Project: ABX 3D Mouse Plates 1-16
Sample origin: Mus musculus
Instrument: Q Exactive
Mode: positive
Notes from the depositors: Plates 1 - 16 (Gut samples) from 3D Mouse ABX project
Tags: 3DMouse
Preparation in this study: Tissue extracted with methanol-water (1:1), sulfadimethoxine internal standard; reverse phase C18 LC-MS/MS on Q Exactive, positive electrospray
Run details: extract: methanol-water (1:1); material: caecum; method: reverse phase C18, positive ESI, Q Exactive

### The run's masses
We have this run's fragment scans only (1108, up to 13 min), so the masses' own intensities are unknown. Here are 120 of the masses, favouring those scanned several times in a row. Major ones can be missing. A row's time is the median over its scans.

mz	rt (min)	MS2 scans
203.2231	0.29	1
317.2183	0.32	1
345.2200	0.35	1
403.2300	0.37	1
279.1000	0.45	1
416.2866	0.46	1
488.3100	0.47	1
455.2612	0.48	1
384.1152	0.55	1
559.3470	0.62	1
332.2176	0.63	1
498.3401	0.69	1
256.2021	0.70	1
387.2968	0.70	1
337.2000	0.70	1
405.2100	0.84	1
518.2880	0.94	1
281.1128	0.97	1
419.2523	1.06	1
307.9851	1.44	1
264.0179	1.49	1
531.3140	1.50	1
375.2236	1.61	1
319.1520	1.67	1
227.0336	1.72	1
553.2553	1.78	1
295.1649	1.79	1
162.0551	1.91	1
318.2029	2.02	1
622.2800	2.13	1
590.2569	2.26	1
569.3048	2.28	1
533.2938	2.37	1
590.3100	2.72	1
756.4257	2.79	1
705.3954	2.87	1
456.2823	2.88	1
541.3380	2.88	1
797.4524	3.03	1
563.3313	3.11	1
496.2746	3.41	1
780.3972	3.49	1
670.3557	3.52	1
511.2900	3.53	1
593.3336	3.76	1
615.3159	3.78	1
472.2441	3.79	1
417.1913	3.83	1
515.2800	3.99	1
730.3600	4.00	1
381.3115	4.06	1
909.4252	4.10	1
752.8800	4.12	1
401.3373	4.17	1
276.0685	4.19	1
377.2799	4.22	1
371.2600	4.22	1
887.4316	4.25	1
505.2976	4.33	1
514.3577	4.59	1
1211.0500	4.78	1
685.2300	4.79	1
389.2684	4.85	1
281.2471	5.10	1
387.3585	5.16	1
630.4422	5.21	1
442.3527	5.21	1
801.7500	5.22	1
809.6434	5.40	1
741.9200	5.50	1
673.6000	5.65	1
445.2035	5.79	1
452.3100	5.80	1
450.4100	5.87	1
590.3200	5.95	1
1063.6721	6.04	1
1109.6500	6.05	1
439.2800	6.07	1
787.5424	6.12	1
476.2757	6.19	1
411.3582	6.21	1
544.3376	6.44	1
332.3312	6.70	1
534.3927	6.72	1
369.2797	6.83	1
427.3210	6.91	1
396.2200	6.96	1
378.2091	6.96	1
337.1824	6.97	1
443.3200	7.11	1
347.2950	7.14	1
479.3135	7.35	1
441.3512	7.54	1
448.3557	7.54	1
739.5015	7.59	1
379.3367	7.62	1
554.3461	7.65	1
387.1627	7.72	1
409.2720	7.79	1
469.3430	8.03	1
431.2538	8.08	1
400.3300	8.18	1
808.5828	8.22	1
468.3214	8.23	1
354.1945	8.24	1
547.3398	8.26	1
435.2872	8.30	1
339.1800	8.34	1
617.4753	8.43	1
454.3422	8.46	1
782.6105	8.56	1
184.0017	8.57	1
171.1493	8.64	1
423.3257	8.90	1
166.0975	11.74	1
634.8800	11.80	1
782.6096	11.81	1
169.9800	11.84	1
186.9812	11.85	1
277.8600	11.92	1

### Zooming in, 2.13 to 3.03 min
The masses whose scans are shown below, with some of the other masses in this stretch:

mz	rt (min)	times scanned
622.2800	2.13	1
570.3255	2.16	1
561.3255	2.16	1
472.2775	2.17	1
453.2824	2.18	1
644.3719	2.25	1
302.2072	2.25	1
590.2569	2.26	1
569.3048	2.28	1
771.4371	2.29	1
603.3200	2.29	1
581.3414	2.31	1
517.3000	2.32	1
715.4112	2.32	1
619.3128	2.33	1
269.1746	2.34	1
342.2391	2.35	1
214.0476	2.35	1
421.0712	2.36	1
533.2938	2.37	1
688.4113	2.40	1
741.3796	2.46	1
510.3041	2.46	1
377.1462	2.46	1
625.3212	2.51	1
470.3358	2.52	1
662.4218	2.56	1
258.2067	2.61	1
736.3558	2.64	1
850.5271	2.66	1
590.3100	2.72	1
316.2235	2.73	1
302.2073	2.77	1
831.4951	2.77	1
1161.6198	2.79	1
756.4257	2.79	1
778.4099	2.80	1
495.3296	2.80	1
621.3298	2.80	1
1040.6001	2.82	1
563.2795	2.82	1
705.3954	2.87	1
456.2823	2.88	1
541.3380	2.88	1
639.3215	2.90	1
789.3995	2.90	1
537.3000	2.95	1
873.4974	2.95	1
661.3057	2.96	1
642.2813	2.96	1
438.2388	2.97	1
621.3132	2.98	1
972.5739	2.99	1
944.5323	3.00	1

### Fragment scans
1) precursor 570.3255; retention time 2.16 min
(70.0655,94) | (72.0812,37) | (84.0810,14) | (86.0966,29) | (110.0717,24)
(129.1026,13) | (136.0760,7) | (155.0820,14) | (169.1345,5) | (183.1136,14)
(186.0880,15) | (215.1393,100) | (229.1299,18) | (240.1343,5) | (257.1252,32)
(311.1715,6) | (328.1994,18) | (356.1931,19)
Best ion formula, uncertain: C25H44N7O8+. Confidence 0.66.

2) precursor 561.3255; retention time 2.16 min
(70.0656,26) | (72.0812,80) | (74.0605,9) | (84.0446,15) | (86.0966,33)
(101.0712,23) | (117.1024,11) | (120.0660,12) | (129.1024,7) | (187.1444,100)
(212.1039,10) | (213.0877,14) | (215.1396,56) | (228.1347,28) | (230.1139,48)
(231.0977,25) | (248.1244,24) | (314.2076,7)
Likely formula C24H44N6O9 ([M+H]+, ion C24H45N6O9+). Confidence 0.72.

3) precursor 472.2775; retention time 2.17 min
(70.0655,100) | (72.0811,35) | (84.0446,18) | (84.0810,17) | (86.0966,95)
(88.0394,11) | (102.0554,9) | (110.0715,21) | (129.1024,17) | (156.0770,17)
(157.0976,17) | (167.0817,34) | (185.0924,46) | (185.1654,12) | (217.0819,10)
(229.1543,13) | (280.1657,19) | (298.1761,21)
Likely formula C21H37N5O7 ([M+H]+, ion C21H38N5O7+). This scan alone may not settle the call. Confidence 0.92.

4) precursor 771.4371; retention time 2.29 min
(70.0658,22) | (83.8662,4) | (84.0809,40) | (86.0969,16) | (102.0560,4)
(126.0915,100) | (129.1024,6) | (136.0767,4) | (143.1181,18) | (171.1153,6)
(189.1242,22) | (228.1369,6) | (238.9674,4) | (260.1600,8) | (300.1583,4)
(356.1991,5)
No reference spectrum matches. Formula: undetermined. Small ions: 143.1181 C7H15N2O+, 126.0915 C7H12NO+, 86.0969 C5H12N+, 84.0809 C5H10N+, 70.0658 C4H8N+. Commonly read as 86.0969 (leucine or isoleucine immonium), 84.0809 (lysine or pipecolate immonium), 70.0658 (proline immonium), though other structures fit.

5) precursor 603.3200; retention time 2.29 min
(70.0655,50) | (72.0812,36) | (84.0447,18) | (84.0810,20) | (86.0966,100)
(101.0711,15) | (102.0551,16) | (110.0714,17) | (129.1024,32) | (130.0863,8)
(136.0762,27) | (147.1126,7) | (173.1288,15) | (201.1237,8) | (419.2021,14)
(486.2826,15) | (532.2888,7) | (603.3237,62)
Likely formula C26H44N8O7 ([M+Na]+, ion C26H44N8NaO7+). This ion alone may not settle the call. Confidence 0.84.

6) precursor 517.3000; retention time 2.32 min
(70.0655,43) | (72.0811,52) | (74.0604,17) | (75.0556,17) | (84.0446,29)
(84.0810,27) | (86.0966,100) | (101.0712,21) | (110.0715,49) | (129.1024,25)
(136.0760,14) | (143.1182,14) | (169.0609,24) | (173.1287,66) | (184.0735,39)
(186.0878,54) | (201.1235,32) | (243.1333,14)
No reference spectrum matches. Formula: undetermined. Small ions: 173.1287 C8H17N2O2+, 110.0715 C5H8N3+, 86.0966 C5H12N+, 72.0811 C4H10N+, 70.0655 C4H8N+. Commonly read as 110.0715 (histidine immonium), 70.0655 (proline immonium), though other structures fit.

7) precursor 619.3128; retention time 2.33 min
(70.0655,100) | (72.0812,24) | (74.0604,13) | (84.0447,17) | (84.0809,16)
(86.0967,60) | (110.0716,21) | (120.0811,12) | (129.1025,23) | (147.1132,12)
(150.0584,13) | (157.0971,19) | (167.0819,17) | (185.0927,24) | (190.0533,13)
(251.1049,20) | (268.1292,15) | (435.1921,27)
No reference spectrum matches. Formula: undetermined. Small ions: 129.1025 C6H13N2O+, 110.0716 C5H8N3+, 86.0967 C5H12N+, 72.0812 C4H10N+, 70.0655 C4H8N+. Commonly read as 110.0716 (histidine immonium), 86.0967 (leucine or isoleucine immonium), 70.0655 (proline immonium), though other structures fit.

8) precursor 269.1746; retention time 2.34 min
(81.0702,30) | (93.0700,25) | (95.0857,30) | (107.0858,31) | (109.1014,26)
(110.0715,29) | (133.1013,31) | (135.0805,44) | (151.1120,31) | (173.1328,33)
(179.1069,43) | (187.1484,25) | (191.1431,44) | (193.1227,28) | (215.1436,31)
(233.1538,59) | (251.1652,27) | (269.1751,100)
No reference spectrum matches. Formula: undetermined. Mass differences fit H2O to 251.1652, 2 H2O to 233.1538, 3 H2O to 215.1436. Small ions: 151.1120 C10H15O+, 135.0805 C9H11O+, 133.1013 C10H13+, 107.0858 C8H11+, 81.0702 C6H9+.

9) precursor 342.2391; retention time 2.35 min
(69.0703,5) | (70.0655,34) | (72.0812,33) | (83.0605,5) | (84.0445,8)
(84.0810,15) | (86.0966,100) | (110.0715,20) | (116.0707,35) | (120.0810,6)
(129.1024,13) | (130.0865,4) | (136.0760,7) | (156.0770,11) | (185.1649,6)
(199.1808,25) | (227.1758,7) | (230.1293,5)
Tentatively Leu-Ile-Pro, CCC(C)C(NC(=O)C(N)CC(C)C)C(=O)N1CCCC1C(=O)O or a related isomer (C17H31N3O4, [M+H]+). Confidence 0.51.

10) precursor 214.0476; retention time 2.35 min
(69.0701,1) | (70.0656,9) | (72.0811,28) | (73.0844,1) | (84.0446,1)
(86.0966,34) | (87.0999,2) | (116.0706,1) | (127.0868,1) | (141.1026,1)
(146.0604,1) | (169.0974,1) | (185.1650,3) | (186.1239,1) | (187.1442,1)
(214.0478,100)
Best ion formula, uncertain: C10H9NNaO3+. This spectrum alone may not be enough to confirm it.

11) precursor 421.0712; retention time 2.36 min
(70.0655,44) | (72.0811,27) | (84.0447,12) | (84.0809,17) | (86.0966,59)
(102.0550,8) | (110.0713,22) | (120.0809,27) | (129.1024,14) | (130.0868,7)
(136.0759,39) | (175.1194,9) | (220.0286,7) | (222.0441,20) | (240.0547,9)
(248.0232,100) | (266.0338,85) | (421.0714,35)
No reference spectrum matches. Candidate ion formulas, none certain: C18H17N2O8S+, score 0.09. Small ions: 136.0759 C8H10NO+, 120.0809 C8H10N+, 86.0966 C5H12N+, 72.0811 C4H10N+, 70.0655 C4H8N+. Commonly read as 136.0759 (tyrosine immonium), 120.0809 (phenylalanine immonium), 86.0966 (leucine or isoleucine immonium), though other structures fit.

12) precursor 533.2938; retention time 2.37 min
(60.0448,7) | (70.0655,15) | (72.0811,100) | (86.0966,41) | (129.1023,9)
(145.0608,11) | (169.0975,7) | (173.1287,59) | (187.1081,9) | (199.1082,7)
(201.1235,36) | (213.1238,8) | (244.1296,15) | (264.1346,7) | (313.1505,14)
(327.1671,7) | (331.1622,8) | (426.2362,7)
Best ion formula, uncertain: C22H41N6O9+. Confidence 0.56.

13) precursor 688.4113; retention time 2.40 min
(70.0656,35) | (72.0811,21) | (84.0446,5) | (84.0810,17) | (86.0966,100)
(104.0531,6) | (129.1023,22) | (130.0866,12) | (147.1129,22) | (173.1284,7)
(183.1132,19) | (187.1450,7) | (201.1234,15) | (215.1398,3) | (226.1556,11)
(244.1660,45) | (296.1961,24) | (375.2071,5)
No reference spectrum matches. Candidate ion formulas, none certain: C44H54N3O4+, score 0.10. Small ions: 147.1129 C6H15N2O2+, 129.1023 C6H13N2O+, 86.0966 C5H12N+, 72.0811 C4H10N+, 70.0656 C4H8N+. Commonly read as 86.0966 (leucine or isoleucine immonium), 70.0656 (proline immonium), though other structures fit.

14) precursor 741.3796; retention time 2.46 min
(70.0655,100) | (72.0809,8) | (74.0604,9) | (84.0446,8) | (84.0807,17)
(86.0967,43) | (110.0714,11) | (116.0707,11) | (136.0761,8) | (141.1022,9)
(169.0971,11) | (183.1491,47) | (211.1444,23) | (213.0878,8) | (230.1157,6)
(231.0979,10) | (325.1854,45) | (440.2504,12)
Best ion formula, uncertain: C32H53N8O12+. Confidence 0.71.
Possible structures for C32H52N8O12 [M+H]+ (probability): CC(C)CC(NC(=O)C1CCCN1C(=O)C(C)NC(=O)C(CCC(=O)O)NC(=O)C(N)C(C)O)C(=O)NC(CC(N)=O)C(=O)N1CCCC1C(=O)O (in silico) (0.12); something else (0.88)

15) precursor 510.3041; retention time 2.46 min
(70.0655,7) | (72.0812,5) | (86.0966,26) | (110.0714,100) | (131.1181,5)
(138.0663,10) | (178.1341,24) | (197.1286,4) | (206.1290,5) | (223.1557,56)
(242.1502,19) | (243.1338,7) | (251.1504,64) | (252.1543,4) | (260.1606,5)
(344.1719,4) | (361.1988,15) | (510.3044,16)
Likely formula C23H39N7O6 ([M+H]+, ion C23H40N7O6+). Confidence 0.76.

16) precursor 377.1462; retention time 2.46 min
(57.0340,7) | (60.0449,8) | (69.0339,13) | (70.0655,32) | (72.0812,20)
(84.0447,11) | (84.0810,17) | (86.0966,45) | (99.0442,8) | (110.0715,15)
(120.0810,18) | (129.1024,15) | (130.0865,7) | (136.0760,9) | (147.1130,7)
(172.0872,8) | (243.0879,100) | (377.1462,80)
[M+H]+ of C17H20N4O6, probably Riboflavin, Cc1cc2nc3c(=O)[nH]c(=O)nc-3n(CC(O)C(O)C(O)CO)c2cc1C. Confidence 0.87.
Possible structures for C17H20N4O6 [M+H]+ (probability): Riboflavin, Cc1cc2nc3c(=O)[nH]c(=O)nc-3n(CC(O)C(O)C(O)CO)c2cc1C (0.87); something else (0.13)

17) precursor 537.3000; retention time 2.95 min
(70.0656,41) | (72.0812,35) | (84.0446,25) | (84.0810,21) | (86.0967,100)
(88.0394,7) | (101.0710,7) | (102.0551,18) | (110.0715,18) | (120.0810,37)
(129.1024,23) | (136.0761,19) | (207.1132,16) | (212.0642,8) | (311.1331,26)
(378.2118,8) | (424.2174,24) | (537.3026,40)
Best ion formula, uncertain: C23H42N6NaO7+. This spectrum alone may not be enough to confirm it. Confidence 0.54.

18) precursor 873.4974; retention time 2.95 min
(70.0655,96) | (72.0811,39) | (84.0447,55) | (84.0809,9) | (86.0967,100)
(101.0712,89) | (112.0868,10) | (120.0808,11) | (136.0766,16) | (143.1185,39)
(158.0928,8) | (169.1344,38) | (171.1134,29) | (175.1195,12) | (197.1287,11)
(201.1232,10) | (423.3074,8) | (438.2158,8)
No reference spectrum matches. Formula: undetermined. Small ions: 101.0712 C4H9N2O+, 86.0967 C5H12N+, 84.0447 C4H6NO+, 72.0811 C4H10N+, 70.0655 C4H8N+. Commonly read as 86.0967 (leucine or isoleucine immonium), 84.0447 (glutamate or glutamine fragment), 70.0655 (proline immonium), though other structures fit.

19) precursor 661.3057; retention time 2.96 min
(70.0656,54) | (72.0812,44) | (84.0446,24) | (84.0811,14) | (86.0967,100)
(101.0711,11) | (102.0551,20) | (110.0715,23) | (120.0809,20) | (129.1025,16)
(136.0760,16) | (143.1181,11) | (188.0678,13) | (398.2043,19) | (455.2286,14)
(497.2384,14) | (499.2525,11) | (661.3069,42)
Likely formula C30H46N4O11 ([M+Na]+, ion C30H46N4NaO11+). This scan alone may not settle the call. Confidence 0.85.
Possible structures for C30H46N4O11 [M+Na]+ (probability): CC(C)CC(NC(=O)C(NCC(=O)C(O)C(O)C(O)CO)C(C)O)C(=O)NC(Cc1ccccc1)C(=O)N1CCCC1C(=O)O (in silico) (0.08); CC(C)CC(NC(=O)C1CCCN1C(=O)C(NCC(=O)C(O)C(O)C(O)CO)C(C)O)C(=O)NC(Cc1ccccc1)C(=O)O (in silico) (0.06); something else (0.86)

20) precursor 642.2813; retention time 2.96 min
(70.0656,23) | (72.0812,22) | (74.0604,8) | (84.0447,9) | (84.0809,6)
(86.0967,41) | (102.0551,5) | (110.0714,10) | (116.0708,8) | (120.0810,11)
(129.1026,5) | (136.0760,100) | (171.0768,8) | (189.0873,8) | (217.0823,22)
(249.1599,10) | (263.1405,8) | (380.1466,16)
Likely formula C28H43N5O10S ([M+H]+, ion C28H44N5O10S+). Confidence 0.89.

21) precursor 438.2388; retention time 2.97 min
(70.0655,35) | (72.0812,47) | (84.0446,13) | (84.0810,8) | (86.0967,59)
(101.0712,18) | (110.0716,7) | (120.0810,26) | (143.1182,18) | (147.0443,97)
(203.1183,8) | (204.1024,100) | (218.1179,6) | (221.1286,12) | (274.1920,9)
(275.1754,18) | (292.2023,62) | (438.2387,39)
[M+H]+ of C25H31N3O4; best candidate, uncertain: Dicoumaroyl Spermidine, O=C(C=Cc1ccc(O)cc1)NCCCCNCCCNC(=O)C=Cc1ccc(O)cc1. Confidence 0.50.
Possible structures for C25H31N3O4 [M+H]+ (probability): Dicoumaroyl Spermidine, O=C(C=Cc1ccc(O)cc1)NCCCCNCCCNC(=O)C=Cc1ccc(O)cc1 (0.50); O=C1CC(c2ccc(O)cc2)NCCCN(C(=O)C=Cc2ccc(O)cc2)CCCCN1 (0.09); O=C1CC(c2ccc(O)cc2)NCCCCN(C(=O)C=Cc2ccc(O)cc2)CCCN1 (in silico) (0.03); something else (0.38)

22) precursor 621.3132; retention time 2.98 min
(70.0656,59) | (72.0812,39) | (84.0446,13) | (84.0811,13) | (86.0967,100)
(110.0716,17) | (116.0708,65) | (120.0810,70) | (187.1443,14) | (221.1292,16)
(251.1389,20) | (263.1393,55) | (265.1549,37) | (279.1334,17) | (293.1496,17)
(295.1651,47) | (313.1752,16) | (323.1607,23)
Likely formula C30H44N4O10 ([M+H]+, ion C30H45N4O10+). Confidence 0.90. Likely class: Carboxylic acids and derivatives.

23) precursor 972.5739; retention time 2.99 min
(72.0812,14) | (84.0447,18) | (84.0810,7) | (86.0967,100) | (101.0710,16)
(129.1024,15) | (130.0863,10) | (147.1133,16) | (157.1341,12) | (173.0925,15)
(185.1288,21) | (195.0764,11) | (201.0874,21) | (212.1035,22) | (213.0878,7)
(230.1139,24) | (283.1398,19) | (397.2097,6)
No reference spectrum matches. Formula: undetermined. Small ions: 147.1133 C6H15N2O2+, 129.1024 C6H13N2O+, 101.0710 C4H9N2O+, 86.0967 C5H12N+, 84.0447 C4H6NO+. Commonly read as 86.0967 (leucine or isoleucine immonium), 84.0447 (glutamate or glutamine fragment), though other structures fit.

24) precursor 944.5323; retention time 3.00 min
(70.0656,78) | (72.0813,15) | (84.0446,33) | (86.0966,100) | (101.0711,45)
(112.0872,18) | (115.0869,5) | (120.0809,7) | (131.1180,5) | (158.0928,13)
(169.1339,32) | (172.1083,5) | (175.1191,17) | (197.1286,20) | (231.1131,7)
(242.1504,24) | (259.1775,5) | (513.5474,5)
Best ion formula, uncertain: C43H70N13O11+. Confidence 0.69.

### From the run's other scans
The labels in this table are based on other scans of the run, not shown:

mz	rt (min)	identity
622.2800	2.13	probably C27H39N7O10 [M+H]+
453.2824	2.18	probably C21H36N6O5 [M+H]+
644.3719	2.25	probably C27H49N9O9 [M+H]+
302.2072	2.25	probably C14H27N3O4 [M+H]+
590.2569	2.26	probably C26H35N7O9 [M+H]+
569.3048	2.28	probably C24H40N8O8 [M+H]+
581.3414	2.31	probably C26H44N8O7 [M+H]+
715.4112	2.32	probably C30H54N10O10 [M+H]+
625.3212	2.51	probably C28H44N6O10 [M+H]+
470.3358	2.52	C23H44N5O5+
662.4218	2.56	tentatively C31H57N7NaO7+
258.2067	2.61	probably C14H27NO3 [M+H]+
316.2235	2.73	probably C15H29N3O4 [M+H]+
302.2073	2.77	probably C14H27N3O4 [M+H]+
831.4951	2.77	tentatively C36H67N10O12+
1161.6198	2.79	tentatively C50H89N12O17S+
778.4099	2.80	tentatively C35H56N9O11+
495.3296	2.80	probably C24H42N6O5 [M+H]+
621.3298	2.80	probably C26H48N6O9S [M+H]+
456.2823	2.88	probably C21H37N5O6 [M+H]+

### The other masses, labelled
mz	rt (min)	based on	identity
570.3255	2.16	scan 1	tentatively C25H44N7O8+
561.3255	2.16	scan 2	probably C24H44N6O9 [M+H]+
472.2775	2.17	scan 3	probably C21H37N5O7 [M+H]+
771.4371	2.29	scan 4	no label
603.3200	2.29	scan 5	probably C26H44N8O7 [M+Na]+
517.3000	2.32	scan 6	no label
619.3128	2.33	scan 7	no label
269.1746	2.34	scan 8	no label
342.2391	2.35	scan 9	tentatively Leu-Ile-Pro or an isomer, C17H31N3O4 [M+H]+
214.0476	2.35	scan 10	tentatively C10H9NNaO3+
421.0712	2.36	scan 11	no label
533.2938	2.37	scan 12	tentatively C22H41N6O9+
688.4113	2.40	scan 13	no label
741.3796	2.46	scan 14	tentatively C32H53N8O12+
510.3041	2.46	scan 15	probably C23H39N7O6 [M+H]+
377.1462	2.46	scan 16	likely Riboflavin, C17H20N4O6 [M+H]+
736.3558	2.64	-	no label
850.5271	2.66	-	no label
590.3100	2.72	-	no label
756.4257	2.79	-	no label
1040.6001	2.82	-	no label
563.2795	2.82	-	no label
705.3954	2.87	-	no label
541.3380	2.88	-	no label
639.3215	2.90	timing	probably [M+H]+ of the molecule that gives 661.3057 (C30H46N4O11)
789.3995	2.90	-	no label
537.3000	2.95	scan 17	tentatively C23H42N6NaO7+
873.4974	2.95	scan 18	no label
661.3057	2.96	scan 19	probably C30H46N4O11 [M+Na]+
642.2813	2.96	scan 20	probably C28H43N5O10S [M+H]+
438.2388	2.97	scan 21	tentatively Dicoumaroyl Spermidine, C25H31N3O4 [M+H]+
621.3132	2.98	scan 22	probably C30H44N4O10 [M+H]+
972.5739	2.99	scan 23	no label
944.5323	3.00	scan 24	tentatively C43H70N13O11+

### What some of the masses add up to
- At 2.96 min, 2 masses probably come from one molecule, C30H46N4O11: 661.3057 [M+Na]+ and 639.3215 [M+H]+.